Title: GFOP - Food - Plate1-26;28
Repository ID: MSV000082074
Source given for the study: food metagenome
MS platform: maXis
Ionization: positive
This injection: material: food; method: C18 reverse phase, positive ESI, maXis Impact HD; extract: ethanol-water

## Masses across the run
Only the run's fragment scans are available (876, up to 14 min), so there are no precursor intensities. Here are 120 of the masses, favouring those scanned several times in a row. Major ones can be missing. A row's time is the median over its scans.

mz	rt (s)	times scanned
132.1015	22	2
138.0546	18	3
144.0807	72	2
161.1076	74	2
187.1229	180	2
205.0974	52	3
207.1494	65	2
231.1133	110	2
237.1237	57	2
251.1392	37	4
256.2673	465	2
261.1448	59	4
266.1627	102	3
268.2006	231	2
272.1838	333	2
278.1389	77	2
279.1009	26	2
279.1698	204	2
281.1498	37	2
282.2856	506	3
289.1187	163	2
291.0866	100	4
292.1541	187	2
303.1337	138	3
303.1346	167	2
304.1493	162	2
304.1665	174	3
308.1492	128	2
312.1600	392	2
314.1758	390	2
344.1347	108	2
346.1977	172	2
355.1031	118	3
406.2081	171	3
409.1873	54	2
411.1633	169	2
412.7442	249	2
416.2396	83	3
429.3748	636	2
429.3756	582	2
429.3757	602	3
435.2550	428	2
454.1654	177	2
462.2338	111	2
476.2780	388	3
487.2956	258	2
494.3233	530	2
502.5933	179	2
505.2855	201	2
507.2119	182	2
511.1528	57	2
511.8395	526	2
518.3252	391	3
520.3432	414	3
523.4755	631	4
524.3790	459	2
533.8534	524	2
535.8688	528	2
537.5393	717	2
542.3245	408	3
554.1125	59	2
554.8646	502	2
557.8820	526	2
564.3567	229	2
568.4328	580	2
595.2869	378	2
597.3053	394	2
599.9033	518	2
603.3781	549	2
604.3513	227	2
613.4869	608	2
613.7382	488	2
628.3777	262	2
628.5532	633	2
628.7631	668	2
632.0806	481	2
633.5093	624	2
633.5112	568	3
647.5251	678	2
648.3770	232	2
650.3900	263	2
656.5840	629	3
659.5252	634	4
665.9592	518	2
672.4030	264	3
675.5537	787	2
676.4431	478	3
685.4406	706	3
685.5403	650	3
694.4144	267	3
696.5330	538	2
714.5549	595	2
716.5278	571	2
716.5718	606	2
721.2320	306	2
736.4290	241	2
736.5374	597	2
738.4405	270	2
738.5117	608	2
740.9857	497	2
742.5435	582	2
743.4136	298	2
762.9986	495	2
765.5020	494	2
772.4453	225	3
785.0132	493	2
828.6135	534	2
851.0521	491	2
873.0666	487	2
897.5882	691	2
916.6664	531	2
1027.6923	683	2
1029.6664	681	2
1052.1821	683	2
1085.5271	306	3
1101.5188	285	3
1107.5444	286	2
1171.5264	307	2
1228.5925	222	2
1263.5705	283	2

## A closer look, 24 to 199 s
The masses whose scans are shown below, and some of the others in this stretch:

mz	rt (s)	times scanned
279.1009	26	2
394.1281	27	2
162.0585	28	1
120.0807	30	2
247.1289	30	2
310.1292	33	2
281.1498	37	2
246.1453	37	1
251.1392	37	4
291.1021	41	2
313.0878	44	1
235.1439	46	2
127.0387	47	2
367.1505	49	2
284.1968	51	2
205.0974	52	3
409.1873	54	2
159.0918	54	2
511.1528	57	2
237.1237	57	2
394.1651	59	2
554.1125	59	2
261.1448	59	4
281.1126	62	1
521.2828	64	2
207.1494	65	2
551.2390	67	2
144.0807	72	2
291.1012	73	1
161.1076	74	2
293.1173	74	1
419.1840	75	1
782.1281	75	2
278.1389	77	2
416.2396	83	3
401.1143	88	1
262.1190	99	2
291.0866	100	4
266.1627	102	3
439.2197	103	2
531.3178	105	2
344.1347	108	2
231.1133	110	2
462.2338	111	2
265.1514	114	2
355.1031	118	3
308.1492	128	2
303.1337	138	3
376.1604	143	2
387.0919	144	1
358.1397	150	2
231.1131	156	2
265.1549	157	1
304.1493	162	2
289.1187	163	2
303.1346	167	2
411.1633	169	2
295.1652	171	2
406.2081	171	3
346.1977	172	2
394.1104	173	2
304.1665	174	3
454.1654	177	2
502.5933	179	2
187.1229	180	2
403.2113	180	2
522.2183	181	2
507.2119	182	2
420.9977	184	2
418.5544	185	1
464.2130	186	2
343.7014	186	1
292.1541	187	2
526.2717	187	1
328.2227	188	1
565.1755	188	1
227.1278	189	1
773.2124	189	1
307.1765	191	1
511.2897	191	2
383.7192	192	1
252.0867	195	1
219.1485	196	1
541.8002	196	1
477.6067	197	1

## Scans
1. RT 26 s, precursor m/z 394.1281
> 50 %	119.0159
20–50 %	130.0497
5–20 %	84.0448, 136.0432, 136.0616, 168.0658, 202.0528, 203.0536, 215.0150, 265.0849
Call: Likely CSCC(NC(=O)CCC(NC(=O)CCC(N)C(=O)O)C(=O)O)C(=O)O (C14H23N3O8S, [M+H]+). Likely class: Carboxylic acids and derivatives.
Chance of each structure for C14H23N3O8S [M+H]+:
- CSCC(NC(=O)CCC(NC(=O)CCC(N)C(=O)O)C(=O)O)C(=O)O 74%
- not listed 26%
Assigned peaks:
- 265.0849 = C9H17N2O5S+ from *NC(CCC(=O)NC(CSC)C(=O)O)C(=O)O
- 215.0150 = C12H7O2S+
- 202.0528 = C8H12NO3S+
- 168.0658 = C8H10NO3+
- 136.0616 = C4H10NO4+
- 136.0432 = C4H10NO2S+ from *NC(CSC)C(=O)O
- 130.0497 = C5H8NO3+ from *C(=O)CCC(N)C(=O)O
- 119.0159 = C4H7O2S+ from *C(CSC)C(=O)O
- 84.0448 = C4H6NO+

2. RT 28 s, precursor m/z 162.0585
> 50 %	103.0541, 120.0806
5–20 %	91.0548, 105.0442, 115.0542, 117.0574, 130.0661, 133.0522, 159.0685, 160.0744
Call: Best ion formula, uncertain: C6H12NO2S+. This spectrum alone may not be enough to confirm it. Much of the strong signal is not assigned to this ion.

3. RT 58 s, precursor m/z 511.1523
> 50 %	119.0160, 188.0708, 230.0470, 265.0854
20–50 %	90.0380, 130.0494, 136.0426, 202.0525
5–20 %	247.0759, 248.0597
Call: Likely formula C18H30N4O9S2 ([M+H]+, ion C18H31N4O9S2+). Likely class: Carboxylic acids and derivatives.
Chance of each structure for C18H30N4O9S2 [M+H]+:
- CSCC(NC(=O)CCC(NC(=O)C(CSC)NC(=O)CCC(N)C(=O)O)C(=O)O)C(=O)O (in silico) 20%
- not listed 80%
Assigned peaks:
- 248.0597 = C9H14NO5S+
- 202.0525 = C8H12NO3S+
- 188.0708 = C11H10NO2+
- 136.0426 = C4H10NO2S+
- 130.0494 = C5H8NO3+
- 119.0160 = C4H7O2S+
- 90.0380 = C3H8NS+

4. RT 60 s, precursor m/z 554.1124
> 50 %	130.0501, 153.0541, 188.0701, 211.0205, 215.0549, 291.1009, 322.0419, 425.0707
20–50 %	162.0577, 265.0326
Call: Neutral losses: C5H7NO3 to 425.0707.

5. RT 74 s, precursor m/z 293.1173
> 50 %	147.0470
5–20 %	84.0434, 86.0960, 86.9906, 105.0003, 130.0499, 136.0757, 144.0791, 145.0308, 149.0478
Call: [M+H]+ of C11H20N2O5S; best candidate, uncertain: CCCSCC(NC(=O)CCC(N)C(=O)O)C(=O)O. Likely class: Carboxylic acids and derivatives. A better scan would help confirm this.
Chance of each structure for C11H20N2O5S [M+H]+:
- CCCSCC(NC(=O)CCC(N)C(=O)O)C(=O)O 68%
- not listed 32%
Assigned peaks:
- 147.0470 = C6H11O2S+
- 145.0308 = C6H9O2S+
- 144.0791 = C10H10N+
- 136.0757 = C8H10NO+
- 130.0499 = C5H8NO3+
- 105.0003 = C3H5O2S+
- 86.9906 = C3H3OS+
- 86.0960 = C5H12N+
- 84.0434 = C4H6NO+

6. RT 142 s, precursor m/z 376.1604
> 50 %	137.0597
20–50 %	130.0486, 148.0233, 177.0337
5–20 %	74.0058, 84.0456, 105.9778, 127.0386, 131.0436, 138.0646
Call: The ion is C16H26NO9+. A better scan would help confirm this.
Assigned peaks:
- 137.0597 = C8H9O2+
- 127.0386 = C6H7O3+

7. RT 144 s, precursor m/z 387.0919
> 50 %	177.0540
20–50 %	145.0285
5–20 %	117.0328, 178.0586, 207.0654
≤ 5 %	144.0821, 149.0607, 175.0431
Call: Likely formula C16H18O11 ([M+H]+, ion C16H19O11+).
Assigned peaks:
- 207.0654 = C11H11O4+
- 177.0540 = C10H9O3+
- 145.0285 = C9H5O2+
- 117.0328 = C8H5O+

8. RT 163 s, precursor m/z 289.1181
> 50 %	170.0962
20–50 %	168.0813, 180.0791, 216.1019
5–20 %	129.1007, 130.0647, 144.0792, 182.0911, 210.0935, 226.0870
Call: Likely formula C15H16N2O4 ([M+H]+, ion C15H17N2O4+).
Chance of each structure for C15H16N2O4 [M+H]+:
- O=C(O)CCC1NC(C(=O)O)Cc2c1[nH]c1ccccc21 49%
- O=C(O)CCC1(C(=O)O)NCCc2c1[nH]c1ccccc21 9%
- not listed 42%
Assigned peaks:
- 226.0870 = C14H12NO2+ (CH5NO2 lost)
- 216.1019 = C13H14NO2+ (C2H3NO2 lost)
- 210.0935 = C14H12NO+ (CH5NO3 lost)
- 180.0791 = C13H10N+
- 170.0962 = C12H12N+
- 168.0813 = C12H10N+
- 144.0792 = C10H10N+
- 130.0647 = C9H8N+

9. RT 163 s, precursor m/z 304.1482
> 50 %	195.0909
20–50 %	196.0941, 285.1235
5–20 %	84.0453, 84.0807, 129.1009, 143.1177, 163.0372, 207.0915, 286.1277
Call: Low-mass fragments fit 84.0807 C5H10N+, 84.0453 C4H6NO+.

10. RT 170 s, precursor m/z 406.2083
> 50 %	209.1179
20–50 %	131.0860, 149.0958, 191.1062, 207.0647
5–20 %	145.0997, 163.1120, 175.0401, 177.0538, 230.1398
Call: [M+NH4]+ of C18H28O9; a weak lead is 12:4+3O fatty acyl hexoside, O=C(O)CC1CCC(=O)C1CC=CCCOC1OC(CO)C(O)C(O)C1O or something close to it. Likely class: Fatty Acyls.
Assigned peaks:
- 230.1398 = C11H20NO4+
- 209.1179 = C12H17O3+
- 207.0647 = C11H11O4+
- 191.1062 = C12H15O2+
- 177.0538 = C10H9O3+
- 175.0401 = C10H7O3+
- 163.1120 = C11H15O+
- 149.0958 = C10H13O+
- 145.0997 = C11H13+
- 131.0860 = C10H11+

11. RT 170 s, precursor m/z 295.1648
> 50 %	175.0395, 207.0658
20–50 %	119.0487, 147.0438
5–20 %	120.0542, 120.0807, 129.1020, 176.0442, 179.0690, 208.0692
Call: [M+H]+ of C15H22N2O4; best candidate, uncertain: Sinapoylputrescine, COc1cc(C=CC(=O)NCCCCN)cc(OC)c1O.
Chance of each structure for C15H22N2O4 [M+H]+:
- Sinapoylputrescine, COc1cc(C=CC(=O)NCCCCN)cc(OC)c1O 68%
- not listed 32%
Assigned peaks:
- 207.0658 = C11H11O4+ (C4H12N2 lost)
- 179.0690 = C10H11O3+
- 147.0438 = C9H7O2+
- 129.1020 = C6H13N2O+
- 120.0807 = C8H10N+
- 119.0487 = C8H7O+

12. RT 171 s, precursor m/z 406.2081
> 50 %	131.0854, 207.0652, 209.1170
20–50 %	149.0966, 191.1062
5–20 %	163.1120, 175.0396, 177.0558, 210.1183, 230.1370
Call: [M+NH4]+ of C18H28O9; a weak lead is 12:4+3O fatty acyl hexoside, O=C(O)CC1CCC(=O)C1CC=CCCOC1OC(CO)C(O)C(O)C1O or something close to it. Likely class: Fatty Acyls.
Assigned peaks:
- 230.1370 = C11H20NO4+
- 209.1170 = C12H17O3+
- 207.0652 = C11H11O4+
- 191.1062 = C12H15O2+
- 177.0558 = C10H9O3+
- 175.0396 = C10H7O3+
- 163.1120 = C11H15O+
- 149.0966 = C10H13O+
- 131.0854 = C10H11+

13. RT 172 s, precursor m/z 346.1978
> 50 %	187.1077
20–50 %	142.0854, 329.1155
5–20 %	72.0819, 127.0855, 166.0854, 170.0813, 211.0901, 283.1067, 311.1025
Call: Likely formula C15H27N3O6 ([M+H]+, ion C15H28N3O6+).
Chance of each structure for C15H27N3O6 [M+H]+:
- Asp-Val-Leu, CC(C)CC(NC(=O)C(NC(=O)C(N)CC(=O)O)C(C)C)C(=O)O 7%
- Asp-Val-Ile, CCC(C)C(NC(=O)C(NC(=O)C(N)CC(=O)O)C(C)C)C(=O)O 5%
- not listed 88%
Assigned peaks:
- 211.0901 = C6H15N2O6+
- 187.1077 = C8H15N2O3+
- 170.0813 = C8H12NO3+
- 166.0854 = C9H12NO2+
- 142.0854 = C7H12NO2+
- 127.0855 = C6H11N2O+
- 72.0819 = C4H10N+

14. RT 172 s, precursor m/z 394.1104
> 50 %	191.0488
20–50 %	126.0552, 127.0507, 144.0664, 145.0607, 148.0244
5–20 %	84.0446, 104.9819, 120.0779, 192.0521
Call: Best ion formula, uncertain: C14H24N3O6S2+.
Chance of each structure for C14H23N3O6S2 [M+H]+:
- C=CCSSCC(NC(=O)CCC(N)C(=O)O)C(=O)NC(C)C(=O)O (in silico) 13%
- not listed 87%
Assigned peaks:
- 145.0607 = C5H9N2O3+
- 144.0664 = C6H10NO3+
- 127.0507 = C5H7N2O2+
- 126.0552 = C6H8NO2+
- 84.0446 = C4H6NO+

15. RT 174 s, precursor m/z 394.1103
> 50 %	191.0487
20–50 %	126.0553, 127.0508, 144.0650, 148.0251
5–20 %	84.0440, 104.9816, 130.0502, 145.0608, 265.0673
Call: Best ion formula, uncertain: C14H24N3O6S2+.
Chance of each structure for C14H23N3O6S2 [M+H]+:
- C=CCSSCC(NC(=O)CCC(N)C(=O)O)C(=O)NC(C)C(=O)O (in silico) 13%
- not listed 87%
Assigned peaks:
- 265.0673 = C9H17N2O3S2+
- 145.0608 = C5H9N2O3+
- 144.0650 = C6H10NO3+
- 130.0502 = C5H8NO3+
- 127.0508 = C5H7N2O2+
- 126.0553 = C6H8NO2+
- 84.0440 = C4H6NO+

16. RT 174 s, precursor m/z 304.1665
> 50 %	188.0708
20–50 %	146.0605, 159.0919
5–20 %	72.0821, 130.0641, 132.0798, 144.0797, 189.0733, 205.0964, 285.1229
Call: [M+H]+ of C16H21N3O3; a weak lead is Val-trp, CC(C)C(N)C(=O)NC(Cc1c[nH]c2ccccc12)C(=O)O or something close to it. Likely class: Carboxylic acids and derivatives.
Assigned peaks:
- 205.0964 = C11H13N2O2+ (C5H9NO lost)
- 188.0708 = C11H10NO2+
- 159.0919 = C10H11N2+
- 146.0605 = C9H8NO+
- 144.0797 = C10H10N+
- 132.0798 = C9H10N+
- 130.0641 = C9H8N+
- 72.0821 = C4H10N+

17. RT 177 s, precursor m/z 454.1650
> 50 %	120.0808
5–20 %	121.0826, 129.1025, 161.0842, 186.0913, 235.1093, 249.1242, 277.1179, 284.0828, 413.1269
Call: Likely formula C20H27N3O7S ([M+H]+, ion C20H28N3O7S+).
Chance of each structure for C20H27N3O7S [M+H]+:
- C=CC[S+]([O-])CC(NC(=O)C(Cc1ccccc1)NC(=O)CCC(N)C(=O)O)C(=O)O (in silico) 16%
- not listed 84%
Assigned peaks:
- 277.1179 = C14H17N2O4+
- 186.0913 = C12H12NO+
- 129.1025 = C6H13N2O+
- 120.0808 = C8H10N+

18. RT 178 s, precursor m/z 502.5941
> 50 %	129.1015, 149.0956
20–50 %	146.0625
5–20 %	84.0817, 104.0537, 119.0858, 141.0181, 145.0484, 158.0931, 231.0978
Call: Low-mass fragments fit 84.0817 C5H10N+. Often a marker: 84.0817 (lysine or pipecolate immonium); isomers are possible.

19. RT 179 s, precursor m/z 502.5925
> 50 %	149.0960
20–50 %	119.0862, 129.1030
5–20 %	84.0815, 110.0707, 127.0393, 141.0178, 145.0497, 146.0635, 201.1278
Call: Low-mass fragments fit 84.0815 C5H10N+.

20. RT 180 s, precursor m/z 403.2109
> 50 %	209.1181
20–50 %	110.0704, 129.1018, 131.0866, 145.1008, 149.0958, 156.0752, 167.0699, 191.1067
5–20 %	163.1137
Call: Not annotated.

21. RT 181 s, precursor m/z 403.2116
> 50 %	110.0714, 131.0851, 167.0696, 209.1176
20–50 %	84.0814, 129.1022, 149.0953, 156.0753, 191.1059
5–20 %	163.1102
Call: Ranked ion formulas (unconfirmed): C24H27N4O2+, score 0.10. Low-mass fragments fit 84.0814 C5H10N+. Often a marker: 84.0814 (lysine or pipecolate immonium); isomers are possible.

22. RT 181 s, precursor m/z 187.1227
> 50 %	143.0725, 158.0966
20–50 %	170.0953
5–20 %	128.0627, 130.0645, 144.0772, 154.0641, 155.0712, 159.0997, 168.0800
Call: [M+H]+ of C12H14N2; best candidate, uncertain: Tetrahydroharman, CC1NCCc2c1[nH]c1ccccc21.
Chance of each structure for C12H14N2 [M+H]+:
- Tetrahydroharman, CC1NCCc2c1[nH]c1ccccc21 63%
- 1-methyl-2,3,4,5-tetrahydro-1H-pyrido[4,3-b]indole, CC1NCCc2[nH]c3ccccc3c21 6%
- not listed 31%
Assigned peaks:
- 170.0953 = C12H12N+ (NH3 lost)
- 158.0966 = C11H12N+ (CH3N lost)
- 130.0645 = C9H8N+ (C3H7N lost)

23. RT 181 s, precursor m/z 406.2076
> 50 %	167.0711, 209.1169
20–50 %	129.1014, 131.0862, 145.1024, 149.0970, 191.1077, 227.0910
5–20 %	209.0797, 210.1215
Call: Likely formula C18H28O9 ([M+NH4]+, ion C18H32NO9+).
Chance of each structure for C18H28O9 [M+NH4]+:
- CC=CC(CC1C(=O)CCC1CC(=O)O)OC1OC(CO)C(O)C(O)C1O 6%
- beta-Glucopyranosyl-11-hydroxyjasmonic acid, CC(C=CCC1C(=O)CCC1CC(=O)O)OC1OC(CO)C(O)C(O)C1O 4%
- 12:4+3O fatty acyl hexoside, O=C(O)CC1CCC(=O)C1CC=CCCOC1OC(CO)C(O)C(O)C1O 3%
- not listed 87%
Assigned peaks:
- 227.0910 = C11H15O5+
- 209.1169 = C12H17O3+
- 209.0797 = C11H13O4+
- 191.1077 = C12H15O2+
- 167.0711 = C9H11O3+
- 149.0970 = C10H13O+
- 145.1024 = C11H13+
- 131.0862 = C10H11+

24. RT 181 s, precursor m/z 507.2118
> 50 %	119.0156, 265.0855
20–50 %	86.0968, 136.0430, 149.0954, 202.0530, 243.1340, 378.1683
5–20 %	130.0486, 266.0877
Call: Likely formula C20H34N4O9S ([M+H]+, ion C20H35N4O9S+). Likely class: Carboxylic acids and derivatives.
Chance of each structure for C20H34N4O9S [M+H]+:
- CSCC(NC(=O)CCC(NC(=O)C(CC(C)C)NC(=O)CCC(N)C(=O)O)C(=O)O)C(=O)O (in silico) 18%
- not listed 82%
Assigned peaks:
- 378.1683 = C15H28N3O6S+
- 243.1340 = C11H19N2O4+
- 202.0530 = C8H12NO3S+
- 149.0954 = C10H13O+
- 136.0430 = C4H10NO2S+
- 130.0486 = C5H8NO3+
- 119.0156 = C4H7O2S+
- 86.0968 = C5H12N+

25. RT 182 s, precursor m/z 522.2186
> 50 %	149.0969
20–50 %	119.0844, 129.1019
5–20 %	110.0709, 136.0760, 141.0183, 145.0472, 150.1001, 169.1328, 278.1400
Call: Likely formula C22H32O13 ([M+NH4]+, ion C22H36NO13+). A better scan would help confirm this.
Assigned peaks:
- 278.1400 = C15H20NO4+
- 149.0969 = C10H13O+
- 141.0183 = C6H5O4+
- 119.0844 = C9H11+

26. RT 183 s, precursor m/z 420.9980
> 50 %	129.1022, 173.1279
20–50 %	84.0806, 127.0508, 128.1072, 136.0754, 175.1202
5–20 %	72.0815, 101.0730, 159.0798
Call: Low-mass fragments fit 84.0806 C5H10N+, 72.0815 C4H10N+. Often a marker: 84.0806 (lysine or pipecolate immonium); isomers are possible.

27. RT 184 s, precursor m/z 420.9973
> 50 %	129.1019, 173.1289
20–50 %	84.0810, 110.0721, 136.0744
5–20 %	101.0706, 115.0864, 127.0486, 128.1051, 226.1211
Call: Low-mass fragments fit 115.0864 C5H11N2O+, 101.0706 C4H9N2O+, 84.0810 C5H10N+. Often a marker: 84.0810 (lysine or pipecolate immonium); isomers are possible.

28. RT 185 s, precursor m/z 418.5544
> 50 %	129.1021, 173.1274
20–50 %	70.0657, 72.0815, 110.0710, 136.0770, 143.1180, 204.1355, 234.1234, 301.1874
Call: Low-mass fragments fit 72.0815 C4H10N+, 70.0657 C4H8N+. Often a marker: 70.0657 (proline immonium); isomers are possible.

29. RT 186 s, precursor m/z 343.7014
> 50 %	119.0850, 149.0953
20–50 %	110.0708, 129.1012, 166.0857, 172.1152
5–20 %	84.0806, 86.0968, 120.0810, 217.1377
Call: Low-mass fragments fit 86.0968 C5H12N+, 84.0806 C5H10N+. Often a marker: 86.0968 (leucine or isoleucine immonium), 84.0806 (lysine or pipecolate immonium); isomers are possible.

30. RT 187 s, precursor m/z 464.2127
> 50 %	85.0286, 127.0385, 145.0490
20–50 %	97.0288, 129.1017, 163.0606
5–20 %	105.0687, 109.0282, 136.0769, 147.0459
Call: Likely formula C20H30O11 ([M+NH4]+, ion C20H34NO11+). Likely class: Organooxygen compounds.
Chance of each structure for C20H30O11 [M+NH4]+:
- OCC1OC(OCC2OC(OCCc3ccccc3)C(O)C(O)C2O)C(O)C(O)C1O 13%
- Phenethyl sophoroside, OCC1OC(OC2C(OCCc3ccccc3)OC(CO)C(O)C2O)C(O)C(O)C1O 7%
- not listed 80%
Assigned peaks:
- 163.0606 = C6H11O5+
- 145.0490 = C6H9O4+
- 127.0385 = C6H7O3+
- 109.0282 = C6H5O2+
- 105.0687 = C8H9+
- 97.0288 = C5H5O2+
- 85.0286 = C4H5O2+

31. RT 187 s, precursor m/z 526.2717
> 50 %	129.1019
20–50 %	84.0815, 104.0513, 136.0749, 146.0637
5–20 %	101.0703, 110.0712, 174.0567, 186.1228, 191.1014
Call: Low-mass fragments fit 101.0703 C4H9N2O+, 84.0815 C5H10N+. Often a marker: 84.0815 (lysine or pipecolate immonium); isomers are possible.

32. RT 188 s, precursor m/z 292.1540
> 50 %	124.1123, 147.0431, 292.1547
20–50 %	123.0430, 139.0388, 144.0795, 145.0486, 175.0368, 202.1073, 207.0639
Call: Best ion formula, uncertain: C16H22NO4+.
Chance of each structure for C16H21NO4 [M+H]+:
- COc1cc(C(=O)OC2CC3CCC(C2)N3C)ccc1O 37%
- not listed 63%
Assigned peaks:
- 292.1547 = precursor
- 207.0639 = C11H11O4+ (C5H11N lost)
- 202.1073 = C9H16NO4+ (C7H6 lost)
- 175.0368 = C10H7O3+
- 147.0431 = C9H7O2+
- 145.0486 = C6H9O4+
- 144.0795 = C10H10N+
- 139.0388 = C7H7O3+
- 124.1123 = C8H14N+
- 123.0430 = C7H7O2+

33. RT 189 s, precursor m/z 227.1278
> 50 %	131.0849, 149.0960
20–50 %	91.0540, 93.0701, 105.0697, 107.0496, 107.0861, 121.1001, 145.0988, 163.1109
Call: Level 2: 12-hydroxyjasmonic acid | C12H18O4 | [M+H]+ | O=C(O)CC1CCC(=O)C1CC=CCCO.
Assigned peaks:
- 163.1109 = C11H15O+ (CH2O2 + H2O lost)
- 149.0960 = C10H13O+ (C2H6O3 lost)
- 131.0849 = C10H11+
- 121.1001 = C9H13+
- 107.0861 = C8H11+
- 107.0496 = C7H7O+
- 105.0697 = C8H9+
- 93.0701 = C7H9+
- 91.0540 = C7H7+

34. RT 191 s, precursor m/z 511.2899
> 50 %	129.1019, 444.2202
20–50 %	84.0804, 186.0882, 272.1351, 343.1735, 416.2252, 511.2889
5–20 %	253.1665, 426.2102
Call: Low-mass fragments fit 84.0804 C5H10N+. Often a marker: 84.0804 (lysine or pipecolate immonium); isomers are possible.

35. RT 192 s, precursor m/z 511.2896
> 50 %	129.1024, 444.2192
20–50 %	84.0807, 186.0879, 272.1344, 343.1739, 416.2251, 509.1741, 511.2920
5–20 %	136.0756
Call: Best ion formula, uncertain: C28H39N4O5+. Another ion of the same compound would help confirm this.
Assigned peaks:
- 511.2920 = precursor
- 416.2251 = C27H30NO3+
- 343.1739 = C18H23N4O3+
- 186.0879 = C7H12N3O3+
- 136.0756 = C8H10NO+
- 129.1024 = C6H13N2O+
- 84.0807 = C5H10N+

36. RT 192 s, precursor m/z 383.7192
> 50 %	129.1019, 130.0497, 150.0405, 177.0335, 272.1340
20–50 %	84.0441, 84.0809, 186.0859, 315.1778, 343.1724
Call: Low-mass fragments fit 84.0809 C5H10N+. Often a marker: 84.0809 (lysine or pipecolate immonium); isomers are possible.

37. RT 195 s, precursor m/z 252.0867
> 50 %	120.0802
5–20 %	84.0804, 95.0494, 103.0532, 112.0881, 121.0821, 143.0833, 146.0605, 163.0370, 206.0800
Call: Likely formula C12H13NO5 ([M+H]+, ion C12H14NO5+).
Chance of each structure for C12H13NO5 [M+H]+:
- n-carboxyacetyl-d-phenylalanine, O=C(O)CC(=O)NC(Cc1ccccc1)C(=O)O 51%
- not listed 49%
Assigned peaks:
- 206.0800 = C11H12NO3+ (CH2O2 lost)
- 163.0370 = C9H7O3+ (C3H7NO2 lost)
- 146.0605 = C9H8NO+
- 120.0802 = C8H10N+
- 103.0532 = C8H7+
- 95.0494 = C6H7O+
- 84.0804 = C5H10N+

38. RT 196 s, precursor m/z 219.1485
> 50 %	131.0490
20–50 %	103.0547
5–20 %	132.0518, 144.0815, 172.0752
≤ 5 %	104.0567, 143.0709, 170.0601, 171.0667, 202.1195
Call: Likely formula C13H18N2O ([M+H]+, ion C13H19N2O+). Likely class: Cinnamic acids and derivatives.
Chance of each structure for C13H18N2O [M+H]+:
- Cinnamoyl putrescin, NCCCCNC(=O)C=Cc1ccccc1 16%
- not listed 84%
Assigned peaks:
- 144.0815 = C10H10N+ (C3H9NO lost)
- 131.0490 = C9H7O+ (C4H12N2 lost)
- 103.0547 = C8H7+

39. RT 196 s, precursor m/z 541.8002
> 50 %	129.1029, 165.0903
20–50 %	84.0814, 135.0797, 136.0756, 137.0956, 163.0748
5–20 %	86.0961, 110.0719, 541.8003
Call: Low-mass fragments fit 86.0961 C5H12N+, 84.0814 C5H10N+. Often a marker: 86.0961 (leucine or isoleucine immonium), 84.0814 (lysine or pipecolate immonium); isomers are possible.

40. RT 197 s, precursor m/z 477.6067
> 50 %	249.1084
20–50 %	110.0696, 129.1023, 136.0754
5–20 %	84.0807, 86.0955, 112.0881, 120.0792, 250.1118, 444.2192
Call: Low-mass fragments fit 86.0955 C5H12N+, 84.0807 C5H10N+.

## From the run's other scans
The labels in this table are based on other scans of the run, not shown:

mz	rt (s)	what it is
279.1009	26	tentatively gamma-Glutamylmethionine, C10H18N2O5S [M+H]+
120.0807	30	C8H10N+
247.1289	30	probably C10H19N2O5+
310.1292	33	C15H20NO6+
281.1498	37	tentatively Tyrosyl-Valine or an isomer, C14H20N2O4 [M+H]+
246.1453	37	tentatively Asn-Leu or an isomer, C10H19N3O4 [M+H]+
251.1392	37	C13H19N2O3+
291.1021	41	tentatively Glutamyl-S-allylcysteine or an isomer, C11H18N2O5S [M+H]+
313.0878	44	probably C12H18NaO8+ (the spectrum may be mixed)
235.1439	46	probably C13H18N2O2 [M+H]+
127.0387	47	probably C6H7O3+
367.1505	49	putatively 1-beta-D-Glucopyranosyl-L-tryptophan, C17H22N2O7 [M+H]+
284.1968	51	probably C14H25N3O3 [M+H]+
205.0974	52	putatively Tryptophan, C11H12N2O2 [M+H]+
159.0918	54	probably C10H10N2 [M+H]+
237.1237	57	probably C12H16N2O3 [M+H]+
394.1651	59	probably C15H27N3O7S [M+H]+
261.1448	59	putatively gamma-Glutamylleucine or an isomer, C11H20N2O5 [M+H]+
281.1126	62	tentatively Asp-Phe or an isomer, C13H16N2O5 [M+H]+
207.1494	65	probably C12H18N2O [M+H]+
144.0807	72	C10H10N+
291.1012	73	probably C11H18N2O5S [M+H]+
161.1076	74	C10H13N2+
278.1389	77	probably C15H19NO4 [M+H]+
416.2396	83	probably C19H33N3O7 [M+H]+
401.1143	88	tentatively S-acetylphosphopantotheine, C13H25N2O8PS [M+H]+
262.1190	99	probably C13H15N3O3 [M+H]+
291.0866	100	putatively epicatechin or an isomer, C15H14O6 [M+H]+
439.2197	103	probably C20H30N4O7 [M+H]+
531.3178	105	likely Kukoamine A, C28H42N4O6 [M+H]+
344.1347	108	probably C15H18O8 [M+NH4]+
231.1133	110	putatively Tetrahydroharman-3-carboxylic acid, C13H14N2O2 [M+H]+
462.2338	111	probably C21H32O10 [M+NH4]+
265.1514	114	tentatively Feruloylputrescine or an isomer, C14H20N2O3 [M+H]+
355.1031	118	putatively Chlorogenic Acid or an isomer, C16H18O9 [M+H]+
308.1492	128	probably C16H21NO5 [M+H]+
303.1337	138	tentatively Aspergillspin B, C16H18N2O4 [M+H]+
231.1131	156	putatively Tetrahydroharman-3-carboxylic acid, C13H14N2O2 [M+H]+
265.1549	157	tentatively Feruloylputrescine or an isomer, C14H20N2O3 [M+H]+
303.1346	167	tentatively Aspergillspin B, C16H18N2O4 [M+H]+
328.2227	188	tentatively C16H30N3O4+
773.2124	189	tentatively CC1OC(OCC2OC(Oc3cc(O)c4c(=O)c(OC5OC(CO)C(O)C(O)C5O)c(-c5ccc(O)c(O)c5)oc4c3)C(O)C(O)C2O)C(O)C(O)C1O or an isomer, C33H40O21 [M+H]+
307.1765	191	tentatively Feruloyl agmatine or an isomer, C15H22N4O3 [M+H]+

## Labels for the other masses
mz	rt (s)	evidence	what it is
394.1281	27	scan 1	likely CSCC(NC(=O)CCC(NC(=O)CCC(N)C(=O)O)C(=O)O)C(=O)O, C14H23N3O8S [M+H]+
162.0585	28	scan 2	tentatively C6H12NO2S+ (the spectrum may be mixed)
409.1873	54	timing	probably [2M+H]+ of the molecule that gives 205.0974 (putatively Tryptophan)
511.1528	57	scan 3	probably C18H30N4O9S2 [M+H]+
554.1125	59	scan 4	not assigned
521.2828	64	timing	probably [2M+H]+ of the molecule that gives 261.1448 (putatively gamma-Glutamylleucine or an isomer)
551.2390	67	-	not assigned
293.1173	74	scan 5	tentatively CCCSCC(NC(=O)CCC(N)C(=O)O)C(=O)O, C11H20N2O5S [M+H]+
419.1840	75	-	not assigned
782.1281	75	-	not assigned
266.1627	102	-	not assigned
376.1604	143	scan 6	probably C16H26NO9+
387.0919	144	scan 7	probably C16H18O11 [M+H]+
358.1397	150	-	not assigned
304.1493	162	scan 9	not assigned
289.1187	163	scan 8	probably C15H16N2O4 [M+H]+
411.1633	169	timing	probably [M+Na]+ of the molecule that gives 406.2081 (tentatively 12:4+3O fatty acyl hexoside or an isomer)
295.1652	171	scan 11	tentatively Sinapoylputrescine, C15H22N2O4 [M+H]+
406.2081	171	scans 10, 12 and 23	tentatively 12:4+3O fatty acyl hexoside or an isomer, C18H28O9 [M+NH4]+
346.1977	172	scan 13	probably C15H27N3O6 [M+H]+
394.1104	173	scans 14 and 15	tentatively C14H24N3O6S2+
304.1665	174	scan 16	tentatively Val-trp or an isomer, C16H21N3O3 [M+H]+
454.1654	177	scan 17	probably C20H27N3O7S [M+H]+
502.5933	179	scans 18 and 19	not assigned
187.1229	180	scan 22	tentatively Tetrahydroharman, C12H14N2 [M+H]+
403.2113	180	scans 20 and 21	not assigned
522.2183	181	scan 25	probably C22H32O13 [M+NH4]+
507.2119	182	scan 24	probably C20H34N4O9S [M+H]+
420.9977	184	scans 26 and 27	not assigned
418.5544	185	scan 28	not assigned
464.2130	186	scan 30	probably C20H30O11 [M+NH4]+
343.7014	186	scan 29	not assigned
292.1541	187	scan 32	tentatively C16H22NO4+
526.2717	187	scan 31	not assigned
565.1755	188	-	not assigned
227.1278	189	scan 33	putatively 12-hydroxyjasmonic acid, C12H18O4 [M+H]+
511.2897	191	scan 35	tentatively C28H39N4O5+
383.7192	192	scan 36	not assigned
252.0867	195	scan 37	probably C12H13NO5 [M+H]+
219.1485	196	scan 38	probably C13H18N2O [M+H]+
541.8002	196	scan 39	not assigned
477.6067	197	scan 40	not assigned

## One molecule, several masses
- At 52 s, 2 masses probably come from one molecule, putatively Tryptophan (C11H12N2O2): 205.0974 [M+H]+ and 409.1873 [2M+H]+.
- At 59 s, 2 masses probably come from one molecule, putatively gamma-Glutamylleucine or an isomer (C11H20N2O5): 261.1448 [M+H]+ and 521.2828 [2M+H]+.
- At 171 s, 2 masses probably come from one molecule, tentatively 12:4+3O fatty acyl hexoside or an isomer (C18H28O9): 406.2081 [M+NH4]+ and 411.1633 [M+Na]+.